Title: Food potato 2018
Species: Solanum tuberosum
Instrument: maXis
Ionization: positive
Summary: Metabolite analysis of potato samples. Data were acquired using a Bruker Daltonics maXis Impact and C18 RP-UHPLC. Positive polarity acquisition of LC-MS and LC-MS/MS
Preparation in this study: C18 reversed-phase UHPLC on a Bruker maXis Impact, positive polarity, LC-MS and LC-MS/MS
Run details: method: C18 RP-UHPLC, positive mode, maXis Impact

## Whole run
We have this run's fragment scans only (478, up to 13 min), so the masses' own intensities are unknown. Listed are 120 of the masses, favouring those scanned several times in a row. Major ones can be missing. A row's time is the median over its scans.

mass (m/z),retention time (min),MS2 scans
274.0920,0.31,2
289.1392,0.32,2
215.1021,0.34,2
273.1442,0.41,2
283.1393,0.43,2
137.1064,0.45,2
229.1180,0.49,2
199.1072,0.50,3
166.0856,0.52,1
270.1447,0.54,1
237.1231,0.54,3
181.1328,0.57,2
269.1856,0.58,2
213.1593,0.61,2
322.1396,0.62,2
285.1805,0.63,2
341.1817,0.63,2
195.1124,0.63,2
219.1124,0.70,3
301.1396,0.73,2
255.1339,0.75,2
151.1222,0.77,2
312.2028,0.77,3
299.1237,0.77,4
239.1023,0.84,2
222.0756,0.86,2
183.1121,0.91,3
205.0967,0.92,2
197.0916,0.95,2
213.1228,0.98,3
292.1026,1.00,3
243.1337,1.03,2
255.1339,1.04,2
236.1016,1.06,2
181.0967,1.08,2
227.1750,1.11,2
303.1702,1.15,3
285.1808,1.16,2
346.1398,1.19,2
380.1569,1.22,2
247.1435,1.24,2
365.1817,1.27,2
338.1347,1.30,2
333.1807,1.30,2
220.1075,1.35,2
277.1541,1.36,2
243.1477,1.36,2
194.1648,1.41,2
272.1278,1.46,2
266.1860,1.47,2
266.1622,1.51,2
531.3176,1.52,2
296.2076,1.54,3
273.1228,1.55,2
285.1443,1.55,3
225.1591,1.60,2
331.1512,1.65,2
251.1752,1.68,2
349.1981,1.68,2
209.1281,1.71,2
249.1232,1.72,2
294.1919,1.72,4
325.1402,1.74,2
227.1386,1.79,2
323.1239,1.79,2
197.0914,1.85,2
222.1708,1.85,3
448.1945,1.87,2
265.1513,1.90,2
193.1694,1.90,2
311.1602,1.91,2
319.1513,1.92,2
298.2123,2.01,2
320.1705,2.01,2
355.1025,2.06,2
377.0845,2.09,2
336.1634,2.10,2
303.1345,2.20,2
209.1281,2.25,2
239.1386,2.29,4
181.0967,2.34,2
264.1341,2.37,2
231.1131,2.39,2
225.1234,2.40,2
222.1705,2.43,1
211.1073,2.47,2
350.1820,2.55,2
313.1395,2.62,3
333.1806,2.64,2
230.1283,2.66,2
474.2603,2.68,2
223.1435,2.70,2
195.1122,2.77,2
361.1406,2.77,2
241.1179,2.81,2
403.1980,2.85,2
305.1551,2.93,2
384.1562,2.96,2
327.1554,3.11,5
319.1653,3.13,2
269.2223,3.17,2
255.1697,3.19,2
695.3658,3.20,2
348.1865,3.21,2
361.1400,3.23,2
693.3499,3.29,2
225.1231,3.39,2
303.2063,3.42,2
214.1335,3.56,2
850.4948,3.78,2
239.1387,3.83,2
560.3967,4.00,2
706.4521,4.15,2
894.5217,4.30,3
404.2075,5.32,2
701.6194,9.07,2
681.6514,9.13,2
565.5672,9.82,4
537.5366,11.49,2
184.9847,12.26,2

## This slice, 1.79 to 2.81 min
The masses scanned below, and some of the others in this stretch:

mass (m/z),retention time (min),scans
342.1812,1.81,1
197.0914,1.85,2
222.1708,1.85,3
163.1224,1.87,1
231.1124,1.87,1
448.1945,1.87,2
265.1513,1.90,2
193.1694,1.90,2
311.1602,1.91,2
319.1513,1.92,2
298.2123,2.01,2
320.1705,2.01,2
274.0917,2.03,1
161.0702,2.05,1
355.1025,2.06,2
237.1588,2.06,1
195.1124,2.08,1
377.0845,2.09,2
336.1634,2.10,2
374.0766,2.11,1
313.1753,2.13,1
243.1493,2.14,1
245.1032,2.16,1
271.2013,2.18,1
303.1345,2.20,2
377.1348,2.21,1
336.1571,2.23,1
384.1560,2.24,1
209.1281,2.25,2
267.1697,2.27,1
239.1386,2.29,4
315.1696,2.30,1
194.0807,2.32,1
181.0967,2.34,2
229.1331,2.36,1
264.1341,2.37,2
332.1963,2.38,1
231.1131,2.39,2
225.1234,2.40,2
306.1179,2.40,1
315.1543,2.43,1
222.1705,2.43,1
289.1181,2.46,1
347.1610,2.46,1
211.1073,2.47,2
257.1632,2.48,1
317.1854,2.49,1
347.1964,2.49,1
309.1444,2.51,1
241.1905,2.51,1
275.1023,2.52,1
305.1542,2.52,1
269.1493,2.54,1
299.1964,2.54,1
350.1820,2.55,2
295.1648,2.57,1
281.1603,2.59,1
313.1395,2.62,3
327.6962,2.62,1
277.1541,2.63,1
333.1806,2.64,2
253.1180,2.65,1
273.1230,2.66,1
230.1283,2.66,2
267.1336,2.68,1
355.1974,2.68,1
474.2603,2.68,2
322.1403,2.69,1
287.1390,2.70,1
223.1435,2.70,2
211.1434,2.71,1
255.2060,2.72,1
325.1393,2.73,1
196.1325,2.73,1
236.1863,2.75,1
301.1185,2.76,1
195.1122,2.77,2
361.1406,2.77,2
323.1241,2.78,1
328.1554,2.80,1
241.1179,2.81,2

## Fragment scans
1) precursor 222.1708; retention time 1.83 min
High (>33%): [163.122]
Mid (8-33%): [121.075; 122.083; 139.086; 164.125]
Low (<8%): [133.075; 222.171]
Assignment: C11H20N5+; most likely C11H19N5 as [M+H]+. No structure assigned. Class: Diazines.
Assigned peaks: m/z 222.171 C11H20N5+ precursor; m/z 163.122 C10H15N2+; m/z 121.075 C7H9N2+

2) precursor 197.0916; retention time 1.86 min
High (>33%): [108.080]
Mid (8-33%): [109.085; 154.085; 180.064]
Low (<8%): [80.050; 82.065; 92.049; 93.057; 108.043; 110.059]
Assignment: C9H13N2O3+; most likely C9H12N2O3 as [M+H]+. No structure assigned.
Assigned peaks: m/z 180.064 C9H10NO3+; m/z 154.085 C8H12NO2+; m/z 110.059 C6H8NO+; m/z 108.080 C7H10N+; m/z 108.043 C6H6NO+; m/z 92.049 C6H6N+; m/z 82.065 C5H8N+; m/z 80.050 C5H6N+

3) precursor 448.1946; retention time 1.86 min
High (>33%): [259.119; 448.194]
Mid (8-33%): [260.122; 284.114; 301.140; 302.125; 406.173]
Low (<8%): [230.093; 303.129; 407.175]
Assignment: Tentatively NC1=NC2NCC(CNc3ccc(C(=O)NC(CCC(=O)O)C(=O)O)cc3)NC2C(=O)N1 (C19H25N7O6, [M+H]+). Class: Carboxylic acids and derivatives.
Chance of each structure for C19H25N7O6 [M+H]+: NC1=NC2NCC(CNc3ccc(C(=O)NC(CCC(=O)O)C(=O)O)cc3)NC2C(=O)N1 (0.58); not listed (0.42)
Assigned peaks: m/z 448.194 C19H26N7O6+ precursor; m/z 406.173 C18H24N5O6+; m/z 302.125 C14H16N5O3+

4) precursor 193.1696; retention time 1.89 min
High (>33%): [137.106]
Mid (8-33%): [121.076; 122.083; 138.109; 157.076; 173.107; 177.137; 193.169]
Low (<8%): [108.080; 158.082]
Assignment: The ion is C12H21N2+.
Assigned peaks: m/z 193.169 C12H21N2+ precursor; m/z 177.137 C11H17N2+; m/z 137.106 C8H13N2+; m/z 121.076 C7H9N2+; m/z 108.080 C7H10N+

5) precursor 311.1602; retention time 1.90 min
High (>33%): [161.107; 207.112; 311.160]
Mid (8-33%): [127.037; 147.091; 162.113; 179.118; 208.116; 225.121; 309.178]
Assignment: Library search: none. Tentative formulas, best first: C15H23N2O5+ 0.89. The first would be C15H22N2O5 as [M+H]+. Assuming C15H23N2O5+: peaks explained: 225.121 C11H17N2O3+, 207.112 C11H15N2O2+, 179.118 C10H15N2O+, 162.113 C7H16NO3+, 161.107 C10H13N2+, 127.037 C6H7O3+. Precursor loses C5H8O4 to 179.118.

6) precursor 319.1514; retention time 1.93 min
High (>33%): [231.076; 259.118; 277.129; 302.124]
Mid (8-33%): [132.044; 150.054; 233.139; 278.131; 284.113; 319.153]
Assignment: Tentative composition C14H19N6O3+. This scan alone may not settle the call.
Assigned peaks: m/z 319.153 C14H19N6O3+ precursor; m/z 302.124 C14H16N5O3+; m/z 284.113 C14H14N5O2+; m/z 277.129 C13H17N4O3+; m/z 259.118 C13H15N4O2+; m/z 233.139 C12H17N4O+; m/z 231.076 C12H11N2O3+; m/z 150.054 C8H8NO2+; m/z 132.044 C8H6NO+

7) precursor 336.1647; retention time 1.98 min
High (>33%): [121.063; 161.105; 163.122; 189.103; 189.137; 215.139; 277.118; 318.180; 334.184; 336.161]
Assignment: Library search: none. Formula: undetermined.

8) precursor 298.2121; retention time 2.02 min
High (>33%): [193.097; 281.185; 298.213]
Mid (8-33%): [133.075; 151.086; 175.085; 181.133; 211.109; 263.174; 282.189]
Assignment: The ion is C15H28N3O3+.
Assigned peaks: m/z 298.213 C15H28N3O3+ precursor; m/z 281.185 C15H25N2O3+; m/z 263.174 C15H23N2O2+; m/z 181.133 C10H17N2O+; m/z 151.086 C8H11N2O+; m/z 133.075 C8H9N2+

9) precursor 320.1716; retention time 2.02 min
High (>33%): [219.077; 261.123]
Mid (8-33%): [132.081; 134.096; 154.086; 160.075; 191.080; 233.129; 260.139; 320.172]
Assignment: C15H22N5O3+; most likely C15H21N5O3 as [M+H]+. No structure assigned.
Chance of each structure for C15H21N5O3 [M+H]+: N=C(N)NCCCC1NC(=O)C(Cc2ccc(O)cc2)NC1=O (0.37); not listed (0.63)
Assigned peaks: m/z 320.172 C15H22N5O3+ precursor; m/z 261.123 C14H17N2O3+; m/z 260.139 C14H18N3O2+; m/z 233.129 C13H17N2O2+; m/z 219.077 C11H11N2O3+; m/z 191.080 C10H11N2O2+; m/z 160.075 C10H10NO+; m/z 154.086 C8H12NO2+; m/z 134.096 C9H12N+; m/z 132.081 C9H10N+

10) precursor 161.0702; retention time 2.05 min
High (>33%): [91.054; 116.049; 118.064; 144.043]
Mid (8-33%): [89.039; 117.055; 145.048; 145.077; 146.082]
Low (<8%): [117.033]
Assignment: C9H9N2O+; most likely C9H8N2O as [M+H]+. No structure assigned. Class: Indoles and derivatives.
Chance of each structure for C9H8N2O [M+H]+: 1H-indole-5-carboxamide, NC(=O)c1ccc2[nH]ccc2c1 (0.35); 1H-indole-3-carboxamide, NC(=O)c1c[nH]c2ccccc12 (0.14); 1H-indole-4-carboxamide, NC(=O)c1cccc2[nH]ccc12 (0.04); not listed (0.47)
Assigned peaks: m/z 144.043 C9H6NO+; m/z 118.064 C8H8N+; m/z 117.033 C8H5O+; m/z 116.049 C8H6N+; m/z 91.054 C7H7+; m/z 89.039 C7H5+

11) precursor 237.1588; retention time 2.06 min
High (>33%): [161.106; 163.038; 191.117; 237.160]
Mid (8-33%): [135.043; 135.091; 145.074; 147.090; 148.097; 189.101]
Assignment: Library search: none. Formula: undetermined. Precursor loses C2H6O to 191.117.

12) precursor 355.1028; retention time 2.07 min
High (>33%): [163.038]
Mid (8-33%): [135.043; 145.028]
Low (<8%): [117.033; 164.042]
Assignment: [M+H]+, C16H18O9, O=C(C=Cc1ccc(O)c(O)c1)OC1CC(O)(C(=O)O)CC(O)C1O, Chlorogenic Acid [level 2] Alternative with the same formula: Cryptochlorogenic acid (O=C(C=Cc1ccc(O)c(O)c1)OC1C(O)CC(O)(C(=O)O)CC1O).
Assigned peaks: m/z 163.038 C9H7O3+; m/z 145.028 C9H5O2+; m/z 135.043 C8H7O2+; m/z 117.033 C8H5O+

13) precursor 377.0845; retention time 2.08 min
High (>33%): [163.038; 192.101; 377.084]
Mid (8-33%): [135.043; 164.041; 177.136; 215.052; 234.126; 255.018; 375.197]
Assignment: Appears at about the same time as scan 12, and the two masses fit one molecule, C16H18O9, as [M+H]+ there and [M+Na]+ here. [M+Na]+ of C16H18O9; a weak lead is Chlorogenic Acid, O=C(C=Cc1ccc(O)c(O)c1)OC1CC(O)(C(=O)O)CC(O)C1O or something close to it.

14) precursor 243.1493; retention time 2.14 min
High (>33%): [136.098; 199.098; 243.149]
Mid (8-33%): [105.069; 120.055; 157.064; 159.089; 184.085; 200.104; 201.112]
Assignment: Tentative composition C15H19N2O+.
Assigned peaks: m/z 243.149 C15H19N2O+ precursor; m/z 200.104 C13H14NO+; m/z 159.089 C10H11N2+; m/z 157.064 C11H9O+; m/z 105.069 C8H9+

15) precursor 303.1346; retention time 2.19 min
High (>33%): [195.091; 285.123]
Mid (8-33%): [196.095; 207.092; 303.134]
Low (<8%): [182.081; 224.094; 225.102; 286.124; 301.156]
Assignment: Tentatively Aspergillspin B, OCC(O)C(O)CC(O)c1nccc2c1[nH]c1ccccc12 (C16H18N2O4, [M+H]+). Class: Harmala alkaloids.
Chance of each structure for C16H18N2O4 [M+H]+: Aspergillspin B, OCC(O)C(O)CC(O)c1nccc2c1[nH]c1ccccc12 (0.61); not listed (0.39)
Assigned peaks: m/z 303.134 C16H19N2O4+ precursor; m/z 285.123 C16H17N2O3+; m/z 225.102 C14H13N2O+; m/z 207.092 C14H11N2+; m/z 195.091 C13H11N2+; m/z 182.081 C9H12NO3+

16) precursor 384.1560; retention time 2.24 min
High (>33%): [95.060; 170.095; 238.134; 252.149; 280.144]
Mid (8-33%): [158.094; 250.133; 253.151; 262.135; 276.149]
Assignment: Probably not a sample metabolite as such: calcium adduct ion, CaC16H28N2O6+.

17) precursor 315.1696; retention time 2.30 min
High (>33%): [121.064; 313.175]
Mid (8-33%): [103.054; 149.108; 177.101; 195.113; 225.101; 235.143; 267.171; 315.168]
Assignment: Tentative composition C18H23N2O3+. Another ion of the same compound would help confirm this.
Assigned peaks: m/z 315.168 C18H23N2O3+ precursor; m/z 235.143 C13H19N2O2+; m/z 225.101 C14H13N2O+; m/z 195.113 C10H15N2O2+; m/z 177.101 C10H13N2O+; m/z 121.064 C8H9O+; m/z 103.054 C8H7+

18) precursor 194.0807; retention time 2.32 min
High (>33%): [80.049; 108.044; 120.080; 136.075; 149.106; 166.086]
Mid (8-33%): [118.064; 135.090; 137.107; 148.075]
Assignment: The ion is C10H12NO3+.
Assigned peaks: m/z 166.086 C9H12NO2+; m/z 148.075 C9H10NO+; m/z 136.075 C8H10NO+; m/z 120.080 C8H10N+; m/z 118.064 C8H8N+; m/z 108.044 C6H6NO+; m/z 80.049 C5H6N+

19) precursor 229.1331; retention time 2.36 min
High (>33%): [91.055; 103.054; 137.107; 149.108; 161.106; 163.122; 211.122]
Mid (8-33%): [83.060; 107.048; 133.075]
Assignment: C14H17N2O+; most likely C14H16N2O as [M+H]+. No structure assigned.
Assigned peaks: m/z 211.122 C14H15N2+; m/z 163.122 C10H15N2+; m/z 161.106 C10H13N2+; m/z 137.107 C8H13N2+; m/z 133.075 C8H9N2+; m/z 107.048 C7H7O+; m/z 103.054 C8H7+; m/z 91.055 C7H7+; m/z 83.060 C4H7N2+

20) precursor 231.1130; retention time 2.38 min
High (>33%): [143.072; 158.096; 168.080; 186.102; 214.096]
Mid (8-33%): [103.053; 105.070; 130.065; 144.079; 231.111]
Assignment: [M+H]+ of C13H14N2O2, probably Tetrahydroharman-3-carboxylic acid, CC1NC(C(=O)O)Cc2c1[nH]c1ccccc21.
Chance of each structure for C13H14N2O2 [M+H]+: Tetrahydroharman-3-carboxylic acid, CC1NC(C(=O)O)Cc2c1[nH]c1ccccc21 (0.75); not listed (0.25)
Assigned peaks: m/z 231.111 C13H15N2O2+ precursor; m/z 168.080 C12H10N+; m/z 158.096 C11H12N+; m/z 144.079 C10H10N+; m/z 130.065 C9H8N+ indolylmethyl (quinolinium); m/z 105.070 C8H9+; m/z 103.053 C8H7+

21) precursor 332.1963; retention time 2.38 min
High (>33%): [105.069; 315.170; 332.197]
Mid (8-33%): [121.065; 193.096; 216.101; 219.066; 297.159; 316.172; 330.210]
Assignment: The ion is C18H26N3O3+.
Assigned peaks: m/z 332.197 C18H26N3O3+ precursor; m/z 315.170 C18H23N2O3+; m/z 297.159 C18H21N2O2+; m/z 216.101 C13H14NO2+; m/z 193.096 C10H13N2O2+; m/z 121.065 C8H9O+; m/z 105.069 C8H9+

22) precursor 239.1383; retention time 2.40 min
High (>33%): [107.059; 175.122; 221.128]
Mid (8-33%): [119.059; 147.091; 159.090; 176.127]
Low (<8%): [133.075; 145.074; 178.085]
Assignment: C12H19N2O3+; most likely C12H18N2O3 as [M+H]+. No structure assigned.
Assigned peaks: m/z 221.128 C12H17N2O2+; m/z 178.085 C10H12NO2+; m/z 175.122 C11H15N2+; m/z 159.090 C10H11N2+; m/z 145.074 C9H9N2+; m/z 133.075 C8H9N2+; m/z 119.059 C7H7N2+; m/z 107.059 C6H7N2+

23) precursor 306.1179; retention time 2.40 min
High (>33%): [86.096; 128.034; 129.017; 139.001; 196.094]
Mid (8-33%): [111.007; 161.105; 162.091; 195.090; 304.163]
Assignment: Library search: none. Formula: undetermined. By mass alone: 86.096 C5H12N+.

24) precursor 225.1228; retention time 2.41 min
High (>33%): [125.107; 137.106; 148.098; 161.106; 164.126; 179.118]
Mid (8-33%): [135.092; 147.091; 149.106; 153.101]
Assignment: C11H17N2O3+; most likely C11H16N2O3 as [M+H]+. No structure assigned.
Assigned peaks: m/z 179.118 C10H15N2O+; m/z 161.106 C10H13N2+; m/z 153.101 C8H13N2O+; m/z 137.106 C8H13N2+; m/z 125.107 C7H13N2+

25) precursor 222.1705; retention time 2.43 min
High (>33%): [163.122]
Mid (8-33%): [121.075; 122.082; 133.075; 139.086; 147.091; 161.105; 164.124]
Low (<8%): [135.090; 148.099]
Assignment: C11H20N5+; most likely C11H19N5 as [M+H]+. No structure assigned.
Assigned peaks: m/z 163.122 C10H15N2+; m/z 133.075 C8H9N2+; m/z 121.075 C7H9N2+

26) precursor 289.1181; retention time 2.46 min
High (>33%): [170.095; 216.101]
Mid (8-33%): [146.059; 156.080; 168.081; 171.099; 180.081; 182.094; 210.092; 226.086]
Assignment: C15H17N2O4+; most likely C15H16N2O4 as [M+H]+. No structure assigned.
Chance of each structure for C15H16N2O4 [M+H]+: O=C(O)CCC1NC(C(=O)O)Cc2c1[nH]c1ccccc21 (0.49); O=C(O)CCC1(C(=O)O)NCCc2c1[nH]c1ccccc21 (0.09); not listed (0.42)
Assigned peaks: m/z 226.086 C14H12NO2+; m/z 216.101 C13H14NO2+; m/z 210.092 C14H12NO+; m/z 182.094 C13H12N+; m/z 180.081 C13H10N+; m/z 170.095 C12H12N+; m/z 168.081 C12H10N+; m/z 156.080 C11H10N+; m/z 146.059 C9H8NO+

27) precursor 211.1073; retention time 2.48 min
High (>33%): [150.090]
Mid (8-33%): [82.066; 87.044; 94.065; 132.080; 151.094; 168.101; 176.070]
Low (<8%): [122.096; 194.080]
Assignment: The ion is C10H15N2O3+.
Assigned peaks: m/z 194.080 C10H12NO3+; m/z 176.070 C10H10NO2+; m/z 168.101 C9H14NO2+; m/z 150.090 C9H12NO+; m/z 132.080 C9H10N+; m/z 122.096 C8H12N+; m/z 94.065 C6H8N+; m/z 87.044 C4H7O2+; m/z 82.066 C5H8N+

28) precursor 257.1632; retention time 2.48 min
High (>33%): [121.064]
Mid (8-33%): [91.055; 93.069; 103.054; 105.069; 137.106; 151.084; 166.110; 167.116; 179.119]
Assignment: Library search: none. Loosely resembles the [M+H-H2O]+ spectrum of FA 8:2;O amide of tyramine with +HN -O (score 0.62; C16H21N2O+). Tentative formulas, best first: C16H21N2O+ 0.48. By mass alone: 103.054 C8H7+, 91.055 C7H7+.

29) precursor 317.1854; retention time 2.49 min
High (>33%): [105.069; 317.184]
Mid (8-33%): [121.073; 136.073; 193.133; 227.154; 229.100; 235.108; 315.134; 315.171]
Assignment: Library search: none. Tentative formulas, best first: C18H25N2O3+ 0.55. The first would be C18H24N2O3 as [M+H]+. Assuming C18H25N2O3+: fragments: 235.108 C12H15N2O3+, 227.154 C15H19N2+, 193.133 C11H17N2O+, 136.073 C8H10NO+, 105.069 C8H9+.

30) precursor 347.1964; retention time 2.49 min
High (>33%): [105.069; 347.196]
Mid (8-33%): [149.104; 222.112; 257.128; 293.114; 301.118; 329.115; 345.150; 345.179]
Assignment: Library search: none. Tentative formulas, best first: C19H27N2O4+ 0.17.

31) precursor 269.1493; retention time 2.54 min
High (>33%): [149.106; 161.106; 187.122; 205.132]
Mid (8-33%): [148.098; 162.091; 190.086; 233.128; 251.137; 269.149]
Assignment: C13H21N2O4+; most likely C13H20N2O4 as [M+H]+. No structure assigned.
Assigned peaks: m/z 269.149 C13H21N2O4+ precursor; m/z 251.137 C13H19N2O3+; m/z 233.128 C13H17N2O2+; m/z 205.132 C12H17N2O+; m/z 190.086 C11H12NO2+; m/z 187.122 C12H15N2+; m/z 162.091 C10H12NO+; m/z 161.106 C10H13N2+

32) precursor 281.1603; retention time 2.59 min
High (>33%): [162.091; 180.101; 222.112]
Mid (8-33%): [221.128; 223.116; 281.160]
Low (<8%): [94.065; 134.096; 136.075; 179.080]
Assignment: Best formula C13H20N4O3 as [M+H]+; not identified further.
Assigned peaks: m/z 281.160 C13H21N4O3+ precursor; m/z 222.112 C12H16NO3+; m/z 221.128 C12H17N2O2+; m/z 180.101 C10H14NO2+; m/z 179.080 C9H11N2O2+; m/z 162.091 C10H12NO+; m/z 136.075 C8H10NO+; m/z 134.096 C9H12N+; m/z 94.065 C6H8N+

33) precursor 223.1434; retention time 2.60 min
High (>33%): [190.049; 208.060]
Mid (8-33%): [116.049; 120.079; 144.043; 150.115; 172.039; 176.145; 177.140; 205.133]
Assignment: Tentative composition C12H19N2O2+. This scan alone may not settle the call. Some main peaks are unassigned, so the spectrum may be mixed.

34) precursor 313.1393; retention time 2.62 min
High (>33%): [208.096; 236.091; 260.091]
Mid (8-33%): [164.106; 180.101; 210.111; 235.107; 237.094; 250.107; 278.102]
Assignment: The ion is C14H21N2O6+. Class: Carboxylic acids and derivatives.
Assigned peaks: m/z 278.102 C14H16NO5+; m/z 260.091 C14H14NO4+; m/z 250.107 C13H16NO4+; m/z 236.091 C12H14NO4+; m/z 235.107 C12H15N2O3+; m/z 210.111 C11H16NO3+; m/z 208.096 C11H14NO3+; m/z 180.101 C10H14NO2+; m/z 164.106 C10H14NO+

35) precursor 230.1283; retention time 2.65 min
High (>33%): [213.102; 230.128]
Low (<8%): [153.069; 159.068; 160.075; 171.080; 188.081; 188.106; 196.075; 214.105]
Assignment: The ion is C13H16N3O+.
Assigned peaks: m/z 230.128 C13H16N3O+ precursor; m/z 213.102 C13H13N2O+; m/z 188.106 C12H14NO+; m/z 188.081 C10H10N3O+; m/z 171.080 C12H11O+; m/z 160.075 C10H10NO+; m/z 153.069 C12H9+

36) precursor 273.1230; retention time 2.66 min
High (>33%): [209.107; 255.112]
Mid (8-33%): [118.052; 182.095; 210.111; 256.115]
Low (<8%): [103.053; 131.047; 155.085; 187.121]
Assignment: C15H17N2O3+; most likely C15H16N2O3 as [M+H]+. No structure assigned. Class: Carboxylic acids and derivatives.
Assigned peaks: m/z 255.112 C15H15N2O2+; m/z 209.107 C14H13N2+; m/z 187.121 C12H15N2+; m/z 182.095 C13H12N+; m/z 155.085 C12H11+; m/z 131.047 C9H7O+; m/z 103.053 C8H7+

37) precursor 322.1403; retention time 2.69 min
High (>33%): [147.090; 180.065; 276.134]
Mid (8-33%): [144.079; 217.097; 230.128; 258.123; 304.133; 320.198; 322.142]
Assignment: C15H20N3O5+; most likely C15H19N3O5 as [M+H]+. No structure assigned. Class: Carboxylic acids and derivatives.
Assigned peaks: m/z 276.134 C14H18N3O3+; m/z 258.123 C14H16N3O2+; m/z 230.128 C13H16N3O+; m/z 217.097 C12H13N2O2+; m/z 180.065 C9H10NO3+; m/z 144.079 C10H10N+

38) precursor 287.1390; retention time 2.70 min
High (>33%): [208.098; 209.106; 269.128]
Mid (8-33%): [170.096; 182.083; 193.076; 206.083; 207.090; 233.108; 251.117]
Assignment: The ion is C16H19N2O3+. Class: Harmala alkaloids.
Assigned peaks: m/z 269.128 C16H17N2O2+; m/z 251.117 C16H15N2O+; m/z 233.108 C16H13N2+; m/z 209.106 C14H13N2+; m/z 207.090 C14H11N2+; m/z 193.076 C13H9N2+; m/z 170.096 C12H12N+

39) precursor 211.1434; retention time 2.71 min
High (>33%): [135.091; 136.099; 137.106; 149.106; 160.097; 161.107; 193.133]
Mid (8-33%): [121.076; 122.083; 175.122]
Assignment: C11H19N2O2+; most likely C11H18N2O2 as [M+H]+. No structure assigned. Class: Diazines.
Assigned peaks: m/z 193.133 C11H17N2O+; m/z 175.122 C11H15N2+; m/z 161.107 C10H13N2+; m/z 137.106 C8H13N2+; m/z 121.076 C7H9N2+

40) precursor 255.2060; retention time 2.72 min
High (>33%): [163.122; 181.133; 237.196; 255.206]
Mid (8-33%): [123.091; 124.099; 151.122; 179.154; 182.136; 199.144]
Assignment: The ion is C14H27N2O2+.
Assigned peaks: m/z 255.206 C14H27N2O2+ precursor; m/z 237.196 C14H25N2O+; m/z 199.144 C10H19N2O2+; m/z 181.133 C10H17N2O+; m/z 179.154 C11H19N2+; m/z 151.122 C9H15N2+; m/z 123.091 C7H11N2+

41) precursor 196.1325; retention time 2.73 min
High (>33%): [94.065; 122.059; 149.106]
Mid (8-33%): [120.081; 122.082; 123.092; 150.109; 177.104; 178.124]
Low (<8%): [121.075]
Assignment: The ion is C11H18NO2+.
Assigned peaks: m/z 122.059 C7H8NO+; m/z 120.081 C8H10N+; m/z 94.065 C6H8N+

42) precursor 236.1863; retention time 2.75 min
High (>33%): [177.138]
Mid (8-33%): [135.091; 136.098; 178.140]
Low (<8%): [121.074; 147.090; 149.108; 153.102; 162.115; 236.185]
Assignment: C12H22N5+; most likely C12H21N5 as [M+H]+. No structure assigned.
Assigned peaks: m/z 236.185 C12H22N5+ precursor; m/z 177.138 C11H17N2+

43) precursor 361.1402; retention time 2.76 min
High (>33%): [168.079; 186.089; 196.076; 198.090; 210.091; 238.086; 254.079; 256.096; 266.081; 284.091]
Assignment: C18H21N2O6+; most likely C18H20N2O6 as [M+H]+. No structure assigned.
Assigned peaks: m/z 284.091 C16H14NO4+; m/z 266.081 C16H12NO3+; m/z 256.096 C15H14NO3+; m/z 254.079 C15H12NO3+; m/z 238.086 C15H12NO2+; m/z 210.091 C14H12NO+; m/z 198.090 C13H12NO+; m/z 196.076 C13H10NO+; m/z 186.089 C12H12NO+; m/z 168.079 C12H10N+

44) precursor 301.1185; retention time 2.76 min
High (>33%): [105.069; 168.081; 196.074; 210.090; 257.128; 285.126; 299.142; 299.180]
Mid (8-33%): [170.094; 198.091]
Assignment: Tentative composition C16H17N2O4+.
Assigned peaks: m/z 257.128 C15H17N2O2+; m/z 210.090 C14H12NO+; m/z 198.091 C13H12NO+; m/z 196.074 C13H10NO+; m/z 168.081 C12H10N+; m/z 105.069 C8H9+

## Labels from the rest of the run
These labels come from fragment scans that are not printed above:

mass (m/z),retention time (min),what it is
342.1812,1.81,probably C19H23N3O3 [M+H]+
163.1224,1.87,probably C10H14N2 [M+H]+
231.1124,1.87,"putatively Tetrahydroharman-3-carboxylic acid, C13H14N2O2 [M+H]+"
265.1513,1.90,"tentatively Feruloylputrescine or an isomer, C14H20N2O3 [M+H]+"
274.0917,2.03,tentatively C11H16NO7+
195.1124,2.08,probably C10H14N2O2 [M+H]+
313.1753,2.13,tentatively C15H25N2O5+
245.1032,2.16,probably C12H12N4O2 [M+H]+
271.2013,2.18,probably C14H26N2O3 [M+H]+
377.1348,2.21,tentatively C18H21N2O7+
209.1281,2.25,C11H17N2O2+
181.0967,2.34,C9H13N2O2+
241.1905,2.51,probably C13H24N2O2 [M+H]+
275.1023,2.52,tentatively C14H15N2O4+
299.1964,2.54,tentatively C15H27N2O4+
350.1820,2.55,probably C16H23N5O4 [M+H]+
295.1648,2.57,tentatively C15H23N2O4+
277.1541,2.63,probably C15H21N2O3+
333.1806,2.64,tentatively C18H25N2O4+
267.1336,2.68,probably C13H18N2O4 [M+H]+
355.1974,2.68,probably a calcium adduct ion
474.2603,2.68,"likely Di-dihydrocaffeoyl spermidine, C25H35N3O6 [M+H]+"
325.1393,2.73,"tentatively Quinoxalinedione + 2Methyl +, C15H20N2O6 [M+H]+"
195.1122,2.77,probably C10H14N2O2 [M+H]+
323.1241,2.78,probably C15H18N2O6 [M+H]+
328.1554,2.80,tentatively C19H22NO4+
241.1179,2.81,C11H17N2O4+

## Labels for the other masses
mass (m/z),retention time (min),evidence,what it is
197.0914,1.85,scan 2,probably C9H12N2O3 [M+H]+
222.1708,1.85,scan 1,probably C11H19N5 [M+H]+
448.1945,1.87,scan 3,"tentatively NC1=NC2NCC(CNc3ccc(C(=O)NC(CCC(=O)O)C(=O)O)cc3)NC2C(=O)N1, C19H25N7O6 [M+H]+"
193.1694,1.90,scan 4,C12H21N2+
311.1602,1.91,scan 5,unassigned
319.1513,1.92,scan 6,tentatively C14H19N6O3+
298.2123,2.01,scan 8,C15H28N3O3+
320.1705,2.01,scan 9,probably C15H21N5O3 [M+H]+
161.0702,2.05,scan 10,probably C9H8N2O [M+H]+
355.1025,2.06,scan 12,"putatively Chlorogenic Acid or an isomer, C16H18O9 [M+H]+"
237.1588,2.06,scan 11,unassigned
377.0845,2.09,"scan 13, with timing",probably [M+Na]+ of the molecule that gives 355.1025 (putatively Chlorogenic Acid or an isomer)
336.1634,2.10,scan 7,unassigned
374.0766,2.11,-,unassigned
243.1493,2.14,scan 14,tentatively C15H19N2O+
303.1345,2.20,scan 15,"tentatively Aspergillspin B, C16H18N2O4 [M+H]+"
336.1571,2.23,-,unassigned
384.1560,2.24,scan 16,probably a calcium adduct ion
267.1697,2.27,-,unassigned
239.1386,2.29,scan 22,probably C12H18N2O3 [M+H]+
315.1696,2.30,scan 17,tentatively C18H23N2O3+
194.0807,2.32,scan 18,C10H12NO3+
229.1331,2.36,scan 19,probably C14H16N2O [M+H]+
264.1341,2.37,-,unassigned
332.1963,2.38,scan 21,C18H26N3O3+
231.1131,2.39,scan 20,"likely Tetrahydroharman-3-carboxylic acid, C13H14N2O2 [M+H]+"
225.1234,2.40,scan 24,probably C11H16N2O3 [M+H]+
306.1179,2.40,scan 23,unassigned
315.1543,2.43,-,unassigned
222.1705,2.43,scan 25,probably C11H19N5 [M+H]+
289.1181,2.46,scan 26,probably C15H16N2O4 [M+H]+
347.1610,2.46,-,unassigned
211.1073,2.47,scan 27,C10H15N2O3+
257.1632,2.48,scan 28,unassigned
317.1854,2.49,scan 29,unassigned
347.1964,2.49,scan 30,unassigned
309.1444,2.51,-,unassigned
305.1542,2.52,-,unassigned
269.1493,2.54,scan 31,probably C13H20N2O4 [M+H]+
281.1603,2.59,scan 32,probably C13H20N4O3 [M+H]+
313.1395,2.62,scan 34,C14H21N2O6+
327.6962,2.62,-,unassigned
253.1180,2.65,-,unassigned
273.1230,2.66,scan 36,probably C15H16N2O3 [M+H]+
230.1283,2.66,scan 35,C13H16N3O+
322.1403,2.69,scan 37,probably C15H19N3O5 [M+H]+
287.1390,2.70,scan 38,C16H19N2O3+
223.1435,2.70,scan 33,tentatively C12H19N2O2+ (the spectrum may be mixed)
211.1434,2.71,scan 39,probably C11H18N2O2 [M+H]+
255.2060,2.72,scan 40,C14H27N2O2+
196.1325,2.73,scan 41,C11H18NO2+
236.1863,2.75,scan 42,probably C12H21N5 [M+H]+
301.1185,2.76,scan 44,tentatively C16H17N2O4+
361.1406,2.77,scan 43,probably C18H20N2O6 [M+H]+

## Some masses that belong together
- At 2.06 min, 2 masses probably come from one molecule, putatively Chlorogenic Acid or an isomer (C16H18O9): 355.1025 [M+H]+ and 377.0845 [M+Na]+.